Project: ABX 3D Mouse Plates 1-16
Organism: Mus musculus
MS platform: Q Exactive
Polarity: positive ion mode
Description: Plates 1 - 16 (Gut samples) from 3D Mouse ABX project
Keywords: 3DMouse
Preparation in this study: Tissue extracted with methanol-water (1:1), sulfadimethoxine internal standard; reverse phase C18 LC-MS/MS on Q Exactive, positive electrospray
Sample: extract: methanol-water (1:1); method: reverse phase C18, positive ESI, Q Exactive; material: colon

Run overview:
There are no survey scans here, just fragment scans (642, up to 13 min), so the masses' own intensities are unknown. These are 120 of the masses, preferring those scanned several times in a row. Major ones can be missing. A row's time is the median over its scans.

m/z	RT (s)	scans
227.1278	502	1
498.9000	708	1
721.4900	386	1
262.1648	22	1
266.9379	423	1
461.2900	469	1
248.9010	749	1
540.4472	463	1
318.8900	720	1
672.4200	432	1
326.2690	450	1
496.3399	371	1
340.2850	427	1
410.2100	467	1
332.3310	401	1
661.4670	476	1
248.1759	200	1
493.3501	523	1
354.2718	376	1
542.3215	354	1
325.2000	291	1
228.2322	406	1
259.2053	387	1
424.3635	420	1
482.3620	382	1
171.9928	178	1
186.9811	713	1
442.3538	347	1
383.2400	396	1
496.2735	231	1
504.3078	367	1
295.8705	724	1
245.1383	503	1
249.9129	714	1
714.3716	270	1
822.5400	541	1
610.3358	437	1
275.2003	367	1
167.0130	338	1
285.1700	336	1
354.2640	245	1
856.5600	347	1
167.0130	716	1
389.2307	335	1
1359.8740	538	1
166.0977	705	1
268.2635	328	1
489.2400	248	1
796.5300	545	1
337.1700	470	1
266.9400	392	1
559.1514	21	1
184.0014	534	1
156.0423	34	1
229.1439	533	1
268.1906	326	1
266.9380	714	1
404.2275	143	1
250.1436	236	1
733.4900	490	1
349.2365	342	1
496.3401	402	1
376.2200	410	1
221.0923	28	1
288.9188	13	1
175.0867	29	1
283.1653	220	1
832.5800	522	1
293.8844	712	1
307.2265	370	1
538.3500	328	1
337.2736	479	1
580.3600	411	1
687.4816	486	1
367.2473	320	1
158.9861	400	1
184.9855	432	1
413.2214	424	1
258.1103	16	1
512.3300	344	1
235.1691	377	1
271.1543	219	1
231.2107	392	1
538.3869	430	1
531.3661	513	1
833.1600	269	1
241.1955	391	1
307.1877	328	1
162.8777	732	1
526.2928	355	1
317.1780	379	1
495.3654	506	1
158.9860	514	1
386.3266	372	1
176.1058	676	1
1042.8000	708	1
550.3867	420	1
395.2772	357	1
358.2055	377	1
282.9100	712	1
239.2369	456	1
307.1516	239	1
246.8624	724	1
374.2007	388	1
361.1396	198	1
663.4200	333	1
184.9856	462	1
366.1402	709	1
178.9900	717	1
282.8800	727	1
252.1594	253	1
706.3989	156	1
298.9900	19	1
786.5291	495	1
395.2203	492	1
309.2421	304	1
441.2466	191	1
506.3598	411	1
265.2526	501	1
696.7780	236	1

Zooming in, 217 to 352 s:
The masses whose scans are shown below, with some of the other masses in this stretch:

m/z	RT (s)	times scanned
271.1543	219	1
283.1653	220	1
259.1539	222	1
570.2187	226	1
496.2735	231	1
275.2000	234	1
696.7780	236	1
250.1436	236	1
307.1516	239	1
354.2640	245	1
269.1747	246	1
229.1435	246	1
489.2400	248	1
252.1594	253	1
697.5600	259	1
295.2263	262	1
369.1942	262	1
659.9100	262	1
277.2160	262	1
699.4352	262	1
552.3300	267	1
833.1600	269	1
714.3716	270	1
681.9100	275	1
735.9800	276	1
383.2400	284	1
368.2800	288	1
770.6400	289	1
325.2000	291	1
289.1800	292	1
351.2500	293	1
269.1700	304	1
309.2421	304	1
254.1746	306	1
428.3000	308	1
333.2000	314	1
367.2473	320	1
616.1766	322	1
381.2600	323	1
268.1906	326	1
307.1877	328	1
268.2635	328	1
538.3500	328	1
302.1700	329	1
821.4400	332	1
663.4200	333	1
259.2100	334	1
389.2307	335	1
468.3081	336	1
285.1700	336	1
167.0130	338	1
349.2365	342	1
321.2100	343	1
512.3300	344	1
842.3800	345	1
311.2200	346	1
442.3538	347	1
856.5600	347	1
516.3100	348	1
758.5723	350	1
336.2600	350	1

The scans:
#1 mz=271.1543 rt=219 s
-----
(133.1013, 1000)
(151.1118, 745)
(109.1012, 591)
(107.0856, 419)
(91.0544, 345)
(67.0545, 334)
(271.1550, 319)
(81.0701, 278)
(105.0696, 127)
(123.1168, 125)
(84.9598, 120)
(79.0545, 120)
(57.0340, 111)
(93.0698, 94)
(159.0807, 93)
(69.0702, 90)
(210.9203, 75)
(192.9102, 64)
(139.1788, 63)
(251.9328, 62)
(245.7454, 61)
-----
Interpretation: Composition C14H23O5+; not identified further.
Annotated peaks:
- 271.1550 = C14H23O5+ (precursor)
- 159.0807 = C11H11O+
- 151.1118 = C10H15O+
- 133.1013 = C10H13+
- 123.1168 = C9H15+
- 109.1012 = C8H13+
- 107.0856 = C8H11+
- 105.0696 = C8H9+
- 93.0698 = C7H9+
- 91.0544 = C7H7+
- 81.0701 = C6H9+
- 79.0545 = C6H7+
- 69.0702 = C5H9+
- 67.0545 = C5H7+
- 57.0340 = C3H5O+

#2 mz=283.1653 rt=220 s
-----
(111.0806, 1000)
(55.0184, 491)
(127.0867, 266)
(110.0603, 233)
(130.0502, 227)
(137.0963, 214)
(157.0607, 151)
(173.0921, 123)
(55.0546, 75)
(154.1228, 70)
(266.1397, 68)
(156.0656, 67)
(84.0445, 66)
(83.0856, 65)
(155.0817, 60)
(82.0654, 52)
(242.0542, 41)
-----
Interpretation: Composition C14H23N2O4+; not identified further. Likely class: Carboxylic acids and derivatives.
Annotated peaks:
- 266.1397 = C14H20NO4+
- 173.0921 = C7H13N2O3+
- 157.0607 = C6H9N2O3+
- 156.0656 = C7H10NO3+
- 155.0817 = C7H11N2O2+
- 154.1228 = C9H16NO+
- 137.0963 = C9H13O+
- 130.0502 = C5H8NO3+
- 127.0867 = C6H11N2O+
- 111.0806 = C7H11O+
- 110.0603 = C6H8NO+
- 84.0445 = C4H6NO+
- 83.0856 = C6H11+
- 82.0654 = C5H8N+
- 55.0546 = C4H7+
- 55.0184 = C3H3O+

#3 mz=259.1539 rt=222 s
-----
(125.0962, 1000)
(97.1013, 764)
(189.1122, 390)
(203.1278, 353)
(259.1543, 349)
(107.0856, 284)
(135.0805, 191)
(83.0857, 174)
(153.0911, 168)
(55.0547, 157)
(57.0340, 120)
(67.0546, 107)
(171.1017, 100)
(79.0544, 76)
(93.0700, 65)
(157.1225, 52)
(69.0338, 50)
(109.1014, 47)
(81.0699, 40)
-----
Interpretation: Ion C13H23O5+, likely [M+H]+ of C13H22O5; structure open. Likely class: Fatty Acyls.
Structure candidates for C13H22O5 [M+H]+, most likely first:
- COC(=O)CCCCCCCC(=O)OCC1CO1 (in silico): 5%
- 9-[(3-methyloxiran-2-yl)methoxy]-9-oxononanoic acid, CC1OC1COC(=O)CCCCCCCC(=O)O: 4%
- 10-(oxiran-2-ylmethoxy)-10-oxodecanoic acid, O=C(O)CCCCCCCCC(=O)OCC1CO1: 3%
- none of these: 88%
Annotated peaks:
- 259.1543 = C13H23O5+ (precursor)
- 203.1278 = C10H19O4+
- 189.1122 = C9H17O4+
- 171.1017 = C9H15O3+
- 157.1225 = C9H17O2+
- 153.0911 = C9H13O2+
- 135.0805 = C9H11O+
- 125.0962 = C8H13O+
- 109.1014 = C8H13+
- 107.0856 = C8H11+
- 97.1013 = C7H13+
- 93.0700 = C7H9+
- 83.0857 = C6H11+
- 81.0699 = C6H9+
- 79.0544 = C6H7+
- 69.0338 = C4H5O+
- 67.0546 = C5H7+
- 57.0340 = C3H5O+
- 55.0547 = C4H7+

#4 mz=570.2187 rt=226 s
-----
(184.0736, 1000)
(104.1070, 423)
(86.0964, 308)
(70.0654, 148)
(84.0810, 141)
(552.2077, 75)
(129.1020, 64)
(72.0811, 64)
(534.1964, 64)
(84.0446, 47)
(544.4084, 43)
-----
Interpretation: Precursor ion composition C26H36NO13+; no structure assigned.
Annotated peaks:
- 552.2077 = C26H34NO12+
- 534.1964 = C26H32NO11+
- 104.1070 = C5H14NO+
- 86.0964 = C5H12N+
- 84.0810 = C5H10N+
- 84.0446 = C4H6NO+
- 72.0811 = C4H10N+
- 70.0654 = C4H8N+

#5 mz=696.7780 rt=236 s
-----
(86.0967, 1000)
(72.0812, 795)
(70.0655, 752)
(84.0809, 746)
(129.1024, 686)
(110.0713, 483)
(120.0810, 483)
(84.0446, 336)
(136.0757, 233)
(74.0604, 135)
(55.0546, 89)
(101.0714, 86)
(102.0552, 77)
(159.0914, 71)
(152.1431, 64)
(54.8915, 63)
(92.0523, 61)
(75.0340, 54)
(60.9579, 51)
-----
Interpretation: Small ions: 159.0914 C10H11N2+, 152.1431 C10H18N+, 136.0757 C8H10NO+, 129.1024 C6H13N2O+, 120.0810 C8H10N+, 110.0713 C5H8N3+, 102.0552 C4H8NO2+, 101.0714 C4H9N2O+, 86.0967 C5H12N+, 84.0809 C5H10N+, 84.0446 C4H6NO+, 74.0604 C3H8NO+, 72.0812 C4H10N+, 70.0655 C4H8N+, 55.0546 C4H7+. No formula scored well. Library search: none.

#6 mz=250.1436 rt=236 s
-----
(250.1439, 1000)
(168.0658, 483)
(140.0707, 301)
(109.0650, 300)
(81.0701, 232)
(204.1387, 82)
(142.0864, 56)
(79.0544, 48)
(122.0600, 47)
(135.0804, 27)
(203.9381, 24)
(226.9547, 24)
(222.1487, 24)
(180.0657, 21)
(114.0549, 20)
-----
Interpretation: Composition C14H20NO3+; not identified further.
Annotated peaks:
- 250.1439 = C14H20NO3+ (precursor)
- 222.1487 = C13H20NO2+
- 204.1387 = C13H18NO+
- 180.0657 = C9H10NO3+
- 168.0658 = C8H10NO3+
- 142.0864 = C7H12NO2+
- 140.0707 = C7H10NO2+
- 135.0804 = C9H11O+
- 122.0600 = C7H8NO+
- 114.0549 = C5H8NO2+
- 109.0650 = C7H9O+
- 81.0701 = C6H9+
- 79.0544 = C6H7+

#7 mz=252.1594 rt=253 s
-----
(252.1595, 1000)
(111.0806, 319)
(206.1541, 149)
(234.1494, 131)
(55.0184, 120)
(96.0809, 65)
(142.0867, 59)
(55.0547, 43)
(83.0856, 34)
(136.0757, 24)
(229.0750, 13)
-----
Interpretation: Ion C14H22NO3+, likely [M+H]+ of C14H21NO3; structure open.
Annotated peaks:
- 252.1595 = C14H22NO3+ (precursor)
- 234.1494 = C14H20NO2+
- 206.1541 = C13H20NO+
- 142.0867 = C7H12NO2+
- 136.0757 = C8H10NO+
- 111.0806 = C7H11O+
- 96.0809 = C6H10N+
- 83.0856 = C6H11+
- 55.0547 = C4H7+
- 55.0184 = C3H3O+

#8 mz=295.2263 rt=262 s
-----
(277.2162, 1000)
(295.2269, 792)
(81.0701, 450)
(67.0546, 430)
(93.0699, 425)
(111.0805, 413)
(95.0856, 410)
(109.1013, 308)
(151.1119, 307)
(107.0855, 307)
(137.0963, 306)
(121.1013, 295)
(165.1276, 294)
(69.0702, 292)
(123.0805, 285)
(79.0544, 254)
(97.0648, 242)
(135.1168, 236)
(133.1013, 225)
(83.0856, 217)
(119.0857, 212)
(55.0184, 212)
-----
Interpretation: Ion C18H31O3+, likely [M+H]+ of C18H30O3; structure open.
Annotated peaks:
- 295.2269 = C18H31O3+ (precursor)
- 277.2162 = C18H29O2+
- 165.1276 = C11H17O+
- 151.1119 = C10H15O+
- 137.0963 = C9H13O+
- 135.1168 = C10H15+
- 133.1013 = C10H13+
- 123.0805 = C8H11O+
- 121.1013 = C9H13+
- 119.0857 = C9H11+
- 111.0805 = C7H11O+
- 109.1013 = C8H13+
- 107.0855 = C8H11+
- 97.0648 = C6H9O+
- 95.0856 = C7H11+
- 93.0699 = C7H9+
- 83.0856 = C6H11+
- 81.0701 = C6H9+
- 79.0544 = C6H7+
- 69.0702 = C5H9+
- 67.0546 = C5H7+
- 55.0184 = C3H3O+

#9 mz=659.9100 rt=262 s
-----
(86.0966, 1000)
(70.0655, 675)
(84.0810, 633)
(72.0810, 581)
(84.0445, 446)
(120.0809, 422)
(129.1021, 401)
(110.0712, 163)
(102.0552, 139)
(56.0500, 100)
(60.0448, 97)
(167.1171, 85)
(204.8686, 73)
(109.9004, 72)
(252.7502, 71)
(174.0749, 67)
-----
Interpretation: Small ions: 129.1021 C6H13N2O+, 120.0809 C8H10N+, 110.0712 C5H8N3+, 102.0552 C4H8NO2+, 86.0966 C5H12N+, 84.0810 C5H10N+, 84.0445 C4H6NO+, 72.0810 C4H10N+, 70.0655 C4H8N+, 60.0448 C2H6NO+, 56.0500 C3H6N+. No formula scored well. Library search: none.

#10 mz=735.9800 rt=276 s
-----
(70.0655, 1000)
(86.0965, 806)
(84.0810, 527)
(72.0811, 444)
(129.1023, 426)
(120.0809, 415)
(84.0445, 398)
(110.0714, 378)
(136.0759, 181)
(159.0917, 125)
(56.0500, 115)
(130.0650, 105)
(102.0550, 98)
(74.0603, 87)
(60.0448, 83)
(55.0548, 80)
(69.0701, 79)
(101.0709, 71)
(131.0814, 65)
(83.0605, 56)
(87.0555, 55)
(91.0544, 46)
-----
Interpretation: Small ions: 159.0917 C10H11N2+, 136.0759 C8H10NO+, 131.0814 C5H11N2O2+, 130.0650 C9H8N+, 129.1023 C6H13N2O+, 120.0809 C8H10N+, 110.0714 C5H8N3+, 102.0550 C4H8NO2+, 101.0709 C4H9N2O+, 87.0555 C3H7N2O+, 86.0965 C5H12N+, 84.0810 C5H10N+, 84.0445 C4H6NO+, 83.0605 C4H7N2+, 74.0603 C3H8NO+, 72.0811 C4H10N+, 70.0655 C4H8N+, 69.0701 C5H9+, 60.0448 C2H6NO+, 56.0500 C3H6N+, 55.0548 C4H7+. No formula scored well. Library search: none.

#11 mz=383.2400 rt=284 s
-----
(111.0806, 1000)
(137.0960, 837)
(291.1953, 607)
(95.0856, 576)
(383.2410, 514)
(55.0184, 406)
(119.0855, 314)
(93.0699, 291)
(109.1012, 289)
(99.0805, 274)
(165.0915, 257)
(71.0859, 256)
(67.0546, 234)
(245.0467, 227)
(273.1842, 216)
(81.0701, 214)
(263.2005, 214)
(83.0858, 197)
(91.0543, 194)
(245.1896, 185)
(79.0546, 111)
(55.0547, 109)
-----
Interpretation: Small ions: 165.0915 C10H13O2+, 137.0960 C9H13O+, 119.0855 C9H11+, 111.0806 C7H11O+, 109.1012 C8H13+, 99.0805 C6H11O+, 95.0856 C7H11+, 93.0699 C7H9+, 91.0543 C7H7+, 83.0858 C6H11+, 81.0701 C6H9+, 79.0546 C6H7+, 71.0859 C5H11+, 67.0546 C5H7+, 55.0547 C4H7+, 55.0184 C3H3O+. No formula scored well. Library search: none.

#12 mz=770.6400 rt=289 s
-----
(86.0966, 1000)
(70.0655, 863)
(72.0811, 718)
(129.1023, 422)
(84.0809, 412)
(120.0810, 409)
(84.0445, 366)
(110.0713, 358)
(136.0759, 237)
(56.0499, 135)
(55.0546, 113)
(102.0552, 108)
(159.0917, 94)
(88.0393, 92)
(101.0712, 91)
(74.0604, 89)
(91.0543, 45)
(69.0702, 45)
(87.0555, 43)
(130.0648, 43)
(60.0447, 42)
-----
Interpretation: Small ions: 159.0917 C10H11N2+, 136.0759 C8H10NO+, 129.1023 C6H13N2O+, 120.0810 C8H10N+, 110.0713 C5H8N3+, 102.0552 C4H8NO2+, 101.0712 C4H9N2O+, 88.0393 C3H6NO2+, 86.0966 C5H12N+, 84.0809 C5H10N+, 84.0445 C4H6NO+, 74.0604 C3H8NO+, 72.0811 C4H10N+, 70.0655 C4H8N+, 56.0499 C3H6N+, 55.0546 C4H7+. No formula scored well. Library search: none.

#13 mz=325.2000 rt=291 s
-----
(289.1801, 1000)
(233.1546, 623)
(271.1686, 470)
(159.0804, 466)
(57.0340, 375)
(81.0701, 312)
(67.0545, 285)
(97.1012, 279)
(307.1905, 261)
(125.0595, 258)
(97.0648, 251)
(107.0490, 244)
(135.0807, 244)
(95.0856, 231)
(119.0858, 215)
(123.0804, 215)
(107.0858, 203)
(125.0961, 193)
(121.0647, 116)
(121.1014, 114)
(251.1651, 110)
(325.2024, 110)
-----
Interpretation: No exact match. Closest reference: FA 18:2;O3 ([M+H-H2O]+ 311.2217), shifted by +13.9793 (+O -H2). That gives C18H29O5+. The formula is firmer than the structure.
Annotated peaks:
- 325.2024 = C18H29O5+ (precursor)
- 307.1905 = C18H27O4+
- 289.1801 = C18H25O3+
- 271.1686 = C18H23O2+
- 159.0804 = C11H11O+
- 135.0807 = C9H11O+
- 125.0961 = C8H13O+
- 125.0595 = C7H9O2+
- 123.0804 = C8H11O+
- 121.1014 = C9H13+
- 121.0647 = C8H9O+
- 119.0858 = C9H11+
- 107.0858 = C8H11+
- 107.0490 = C7H7O+
- 97.1012 = C7H13+
- 97.0648 = C6H9O+
- 95.0856 = C7H11+
- 81.0701 = C6H9+
- 67.0545 = C5H7+

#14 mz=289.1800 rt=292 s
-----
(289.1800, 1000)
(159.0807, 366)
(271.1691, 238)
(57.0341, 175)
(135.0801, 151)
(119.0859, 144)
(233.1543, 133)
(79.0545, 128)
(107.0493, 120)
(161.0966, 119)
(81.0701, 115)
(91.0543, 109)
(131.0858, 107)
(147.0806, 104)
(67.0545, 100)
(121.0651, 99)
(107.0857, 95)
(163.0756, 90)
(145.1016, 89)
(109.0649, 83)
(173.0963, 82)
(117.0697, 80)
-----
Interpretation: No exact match. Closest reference: FA 18:4;O ([M+H-H2O]+ 275.2006), shifted by +13.9793 (+O -H2). That gives C18H25O3+. Treat the relationship as a lead only.
Annotated peaks:
- 289.1800 = C18H25O3+ (precursor)
- 271.1691 = C18H23O2+
- 233.1543 = C15H21O2+
- 173.0963 = C12H13O+
- 163.0756 = C10H11O2+
- 161.0966 = C11H13O+
- 159.0807 = C11H11O+
- 147.0806 = C10H11O+
- 145.1016 = C11H13+
- 135.0801 = C9H11O+
- 131.0858 = C10H11+
- 121.0651 = C8H9O+
- 119.0859 = C9H11+
- 117.0697 = C9H9+
- 109.0649 = C7H9O+
- 107.0857 = C8H11+
- 107.0493 = C7H7O+
- 91.0543 = C7H7+
- 81.0701 = C6H9+
- 79.0545 = C6H7+
- 67.0545 = C5H7+
- 57.0341 = C3H5O+

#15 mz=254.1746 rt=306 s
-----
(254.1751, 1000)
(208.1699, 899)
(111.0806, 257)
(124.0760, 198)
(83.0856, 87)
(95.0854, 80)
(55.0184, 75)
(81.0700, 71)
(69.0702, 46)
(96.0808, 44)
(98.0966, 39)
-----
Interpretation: Composition C14H24NO3+; not identified further.
Annotated peaks:
- 254.1751 = C14H24NO3+ (precursor)
- 208.1699 = C13H22NO+
- 124.0760 = C7H10NO+
- 111.0806 = C7H11O+
- 98.0966 = C6H12N+
- 96.0808 = C6H10N+
- 95.0854 = C7H11+
- 83.0856 = C6H11+
- 81.0700 = C6H9+
- 69.0702 = C5H9+
- 55.0184 = C3H3O+

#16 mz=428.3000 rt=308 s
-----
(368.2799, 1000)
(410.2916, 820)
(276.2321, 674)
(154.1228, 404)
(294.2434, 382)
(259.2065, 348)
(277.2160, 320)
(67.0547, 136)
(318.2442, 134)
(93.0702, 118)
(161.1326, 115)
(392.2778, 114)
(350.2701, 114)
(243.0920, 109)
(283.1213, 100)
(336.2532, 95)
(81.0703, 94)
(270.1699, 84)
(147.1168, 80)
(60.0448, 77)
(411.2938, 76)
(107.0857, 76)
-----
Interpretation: Composition C23H42NO6+; not identified further.
Annotated peaks:
- 410.2916 = C23H40NO5+
- 368.2799 = C21H38NO4+
- 350.2701 = C21H36NO3+
- 336.2532 = C20H34NO3+
- 318.2442 = C20H32NO2+
- 294.2434 = C18H32NO2+
- 277.2160 = C18H29O2+
- 276.2321 = C18H30NO+
- 270.1699 = C14H24NO4+
- 161.1326 = C12H17+
- 154.1228 = C9H16NO+
- 147.1168 = C11H15+
- 107.0857 = C8H11+
- 93.0702 = C7H9+
- 81.0703 = C6H9+
- 67.0547 = C5H7+
- 60.0448 = C2H6NO+

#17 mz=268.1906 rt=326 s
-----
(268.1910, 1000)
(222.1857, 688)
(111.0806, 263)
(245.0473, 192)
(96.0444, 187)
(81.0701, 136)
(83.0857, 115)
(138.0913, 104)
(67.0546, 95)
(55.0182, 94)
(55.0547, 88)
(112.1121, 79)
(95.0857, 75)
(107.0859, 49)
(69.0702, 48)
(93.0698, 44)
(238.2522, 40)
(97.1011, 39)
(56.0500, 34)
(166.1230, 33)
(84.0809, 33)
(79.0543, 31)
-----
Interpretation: Ion C15H26NO3+, likely [M+H]+ of C15H25NO3; structure open. Likely class: Carboxylic acids and derivatives.
Annotated peaks:
- 268.1910 = C15H26NO3+ (precursor)
- 222.1857 = C14H24NO+
- 166.1230 = C10H16NO+
- 138.0913 = C8H12NO+
- 112.1121 = C7H14N+
- 111.0806 = C7H11O+
- 107.0859 = C8H11+
- 97.1011 = C7H13+
- 96.0444 = C5H6NO+
- 95.0857 = C7H11+
- 93.0698 = C7H9+
- 84.0809 = C5H10N+
- 83.0857 = C6H11+
- 81.0701 = C6H9+
- 79.0543 = C6H7+
- 69.0702 = C5H9+
- 67.0546 = C5H7+
- 56.0500 = C3H6N+
- 55.0547 = C4H7+
- 55.0182 = C3H3O+

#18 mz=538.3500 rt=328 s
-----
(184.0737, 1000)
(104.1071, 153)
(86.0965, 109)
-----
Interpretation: Probably LPC 18:1;O, C26H52NO8P, as [M+H]+.
Annotated peaks:
- 184.0737 = C5H15NO4P+
- 104.1071 = C5H14NO+
- 86.0965 = C5H12N+

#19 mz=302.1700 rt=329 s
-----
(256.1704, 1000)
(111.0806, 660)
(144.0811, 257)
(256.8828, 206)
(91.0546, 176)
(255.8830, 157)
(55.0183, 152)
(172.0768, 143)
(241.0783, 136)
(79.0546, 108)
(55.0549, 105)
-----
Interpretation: Small ions: 144.0811 C10H10N+, 111.0806 C7H11O+, 91.0546 C7H7+, 79.0546 C6H7+, 55.0549 C4H7+, 55.0183 C3H3O+. No formula scored well. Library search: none.

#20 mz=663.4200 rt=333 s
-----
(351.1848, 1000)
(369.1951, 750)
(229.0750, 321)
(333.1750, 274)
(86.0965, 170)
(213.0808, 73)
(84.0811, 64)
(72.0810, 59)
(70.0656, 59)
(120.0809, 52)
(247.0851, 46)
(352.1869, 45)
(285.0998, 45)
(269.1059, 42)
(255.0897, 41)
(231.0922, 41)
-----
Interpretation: Small ions: 120.0809 C8H10N+, 86.0965 C5H12N+, 84.0811 C5H10N+, 72.0810 C4H10N+, 70.0656 C4H8N+. No formula scored well. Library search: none.

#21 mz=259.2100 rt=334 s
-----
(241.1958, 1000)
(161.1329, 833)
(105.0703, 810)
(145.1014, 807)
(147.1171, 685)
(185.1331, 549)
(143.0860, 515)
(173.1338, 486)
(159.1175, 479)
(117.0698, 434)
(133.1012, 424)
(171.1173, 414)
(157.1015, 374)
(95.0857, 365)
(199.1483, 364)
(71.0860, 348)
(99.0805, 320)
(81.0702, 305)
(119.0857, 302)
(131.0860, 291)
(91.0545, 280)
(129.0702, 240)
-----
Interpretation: Small ions: 99.0805 C6H11O+, 71.0860 C5H11+. No formula scored well. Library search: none.

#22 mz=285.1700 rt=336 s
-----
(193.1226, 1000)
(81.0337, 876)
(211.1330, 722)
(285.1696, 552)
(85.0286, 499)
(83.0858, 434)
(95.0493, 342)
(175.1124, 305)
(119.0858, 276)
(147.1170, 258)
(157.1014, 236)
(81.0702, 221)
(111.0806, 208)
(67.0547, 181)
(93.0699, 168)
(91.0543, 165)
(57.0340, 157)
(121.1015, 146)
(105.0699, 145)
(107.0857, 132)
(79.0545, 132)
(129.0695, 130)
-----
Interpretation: Composition C15H25O5+; not identified further.
Annotated peaks:
- 285.1696 = C15H25O5+ (precursor)
- 211.1330 = C12H19O3+
- 193.1226 = C12H17O2+
- 175.1124 = C12H15O+
- 157.1014 = C12H13+
- 147.1170 = C11H15+
- 129.0695 = C10H9+
- 121.1015 = C9H13+
- 119.0858 = C9H11+
- 111.0806 = C7H11O+
- 107.0857 = C8H11+
- 105.0699 = C8H9+
- 95.0493 = C6H7O+
- 93.0699 = C7H9+
- 91.0543 = C7H7+
- 85.0286 = C4H5O2+
- 83.0858 = C6H11+
- 81.0702 = C6H9+
- 81.0337 = C5H5O+
- 79.0545 = C6H7+
- 67.0547 = C5H7+
- 57.0340 = C3H5O+

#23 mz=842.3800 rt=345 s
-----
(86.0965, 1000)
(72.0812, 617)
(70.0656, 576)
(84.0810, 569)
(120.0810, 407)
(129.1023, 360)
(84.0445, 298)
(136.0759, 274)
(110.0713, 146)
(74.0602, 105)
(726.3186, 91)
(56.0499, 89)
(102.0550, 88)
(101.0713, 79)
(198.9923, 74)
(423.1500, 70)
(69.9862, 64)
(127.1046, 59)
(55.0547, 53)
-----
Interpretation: Small ions: 136.0759 C8H10NO+, 129.1023 C6H13N2O+, 120.0810 C8H10N+, 110.0713 C5H8N3+, 102.0550 C4H8NO2+, 101.0713 C4H9N2O+, 86.0965 C5H12N+, 84.0810 C5H10N+, 84.0445 C4H6NO+, 74.0602 C3H8NO+, 72.0812 C4H10N+, 70.0656 C4H8N+, 56.0499 C3H6N+, 55.0547 C4H7+. No formula scored well. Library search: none.

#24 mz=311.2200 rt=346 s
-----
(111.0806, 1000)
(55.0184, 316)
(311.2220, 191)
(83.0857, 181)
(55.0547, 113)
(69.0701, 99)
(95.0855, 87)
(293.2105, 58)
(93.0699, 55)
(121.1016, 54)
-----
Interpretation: Small ions: 111.0806 C7H11O+, 95.0855 C7H11+, 93.0699 C7H9+, 83.0857 C6H11+, 69.0701 C5H9+, 55.0547 C4H7+, 55.0184 C3H3O+. No formula scored well. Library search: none.

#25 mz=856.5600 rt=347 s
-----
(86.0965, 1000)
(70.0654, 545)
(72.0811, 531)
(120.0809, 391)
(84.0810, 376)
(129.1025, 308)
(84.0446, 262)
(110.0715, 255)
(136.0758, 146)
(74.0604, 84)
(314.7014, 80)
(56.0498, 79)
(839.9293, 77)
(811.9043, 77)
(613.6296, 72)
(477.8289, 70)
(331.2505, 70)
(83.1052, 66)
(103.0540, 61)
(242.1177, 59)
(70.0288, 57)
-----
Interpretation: Small ions: 136.0758 C8H10NO+, 129.1025 C6H13N2O+, 120.0809 C8H10N+, 110.0715 C5H8N3+, 103.0540 C8H7+, 86.0965 C5H12N+, 84.0810 C5H10N+, 84.0446 C4H6NO+, 74.0604 C3H8NO+, 72.0811 C4H10N+, 70.0654 C4H8N+, 70.0288 C3H4NO+, 56.0498 C3H6N+. No formula scored well. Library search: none.

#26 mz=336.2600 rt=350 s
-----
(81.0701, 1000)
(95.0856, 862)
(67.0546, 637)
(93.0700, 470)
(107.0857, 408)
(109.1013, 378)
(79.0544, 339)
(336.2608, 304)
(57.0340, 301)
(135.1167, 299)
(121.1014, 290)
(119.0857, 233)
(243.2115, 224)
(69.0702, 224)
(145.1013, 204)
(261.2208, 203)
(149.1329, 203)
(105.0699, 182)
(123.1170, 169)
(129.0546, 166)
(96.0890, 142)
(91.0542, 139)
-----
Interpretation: Tentatively the lipid MG 18:3 (C21H36O4, [M+H-H2O]+). What was isolated is the M+1 isotope of that ion.

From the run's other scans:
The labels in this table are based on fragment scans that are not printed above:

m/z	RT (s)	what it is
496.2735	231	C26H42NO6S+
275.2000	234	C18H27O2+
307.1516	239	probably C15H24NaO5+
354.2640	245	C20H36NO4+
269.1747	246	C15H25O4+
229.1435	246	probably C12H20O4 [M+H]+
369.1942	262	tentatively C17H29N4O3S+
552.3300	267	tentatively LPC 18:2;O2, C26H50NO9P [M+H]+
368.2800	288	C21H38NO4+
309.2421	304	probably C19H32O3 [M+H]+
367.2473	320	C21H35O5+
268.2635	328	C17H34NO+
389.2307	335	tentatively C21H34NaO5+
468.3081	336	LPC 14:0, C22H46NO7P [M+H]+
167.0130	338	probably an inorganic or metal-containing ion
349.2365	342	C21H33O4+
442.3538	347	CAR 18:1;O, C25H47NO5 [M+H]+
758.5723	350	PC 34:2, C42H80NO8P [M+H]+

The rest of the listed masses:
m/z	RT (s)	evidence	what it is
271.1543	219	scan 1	C14H23O5+
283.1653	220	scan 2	C14H23N2O4+
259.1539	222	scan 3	probably C13H22O5 [M+H]+
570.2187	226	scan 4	C26H36NO13+
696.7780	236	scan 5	unlabelled
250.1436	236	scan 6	C14H20NO3+
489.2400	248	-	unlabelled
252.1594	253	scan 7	probably C14H21NO3 [M+H]+
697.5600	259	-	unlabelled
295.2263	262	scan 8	probably C18H30O3 [M+H]+
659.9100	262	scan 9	unlabelled
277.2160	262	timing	probably [M+H-H2O]+ of the molecule that gives 295.2263 (C18H30O3)
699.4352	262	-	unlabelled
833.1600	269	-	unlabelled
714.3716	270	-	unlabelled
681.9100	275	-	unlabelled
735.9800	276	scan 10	unlabelled
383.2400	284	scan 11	unlabelled
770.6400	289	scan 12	unlabelled
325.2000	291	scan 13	C18H29O5+
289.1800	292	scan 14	C18H25O3+
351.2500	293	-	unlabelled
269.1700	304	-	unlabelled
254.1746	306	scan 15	C14H24NO3+
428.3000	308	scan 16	C23H42NO6+
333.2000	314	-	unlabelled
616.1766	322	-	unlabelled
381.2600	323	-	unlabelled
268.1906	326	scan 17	probably C15H25NO3 [M+H]+
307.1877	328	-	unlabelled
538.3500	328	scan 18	likely LPC 18:1;O, C26H52NO8P [M+H]+
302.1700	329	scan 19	unlabelled
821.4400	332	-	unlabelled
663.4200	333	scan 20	unlabelled
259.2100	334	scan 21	unlabelled
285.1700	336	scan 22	C15H25O5+
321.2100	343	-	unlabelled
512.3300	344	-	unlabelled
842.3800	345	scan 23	unlabelled
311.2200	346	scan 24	unlabelled
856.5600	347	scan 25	unlabelled
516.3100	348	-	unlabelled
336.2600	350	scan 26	perhaps an isotope peak of C21H35O3+

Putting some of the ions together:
- At 262 s, 2 masses probably come from one molecule, C18H30O3: 295.2263 [M+H]+ and 277.2160 [M+H-H2O]+.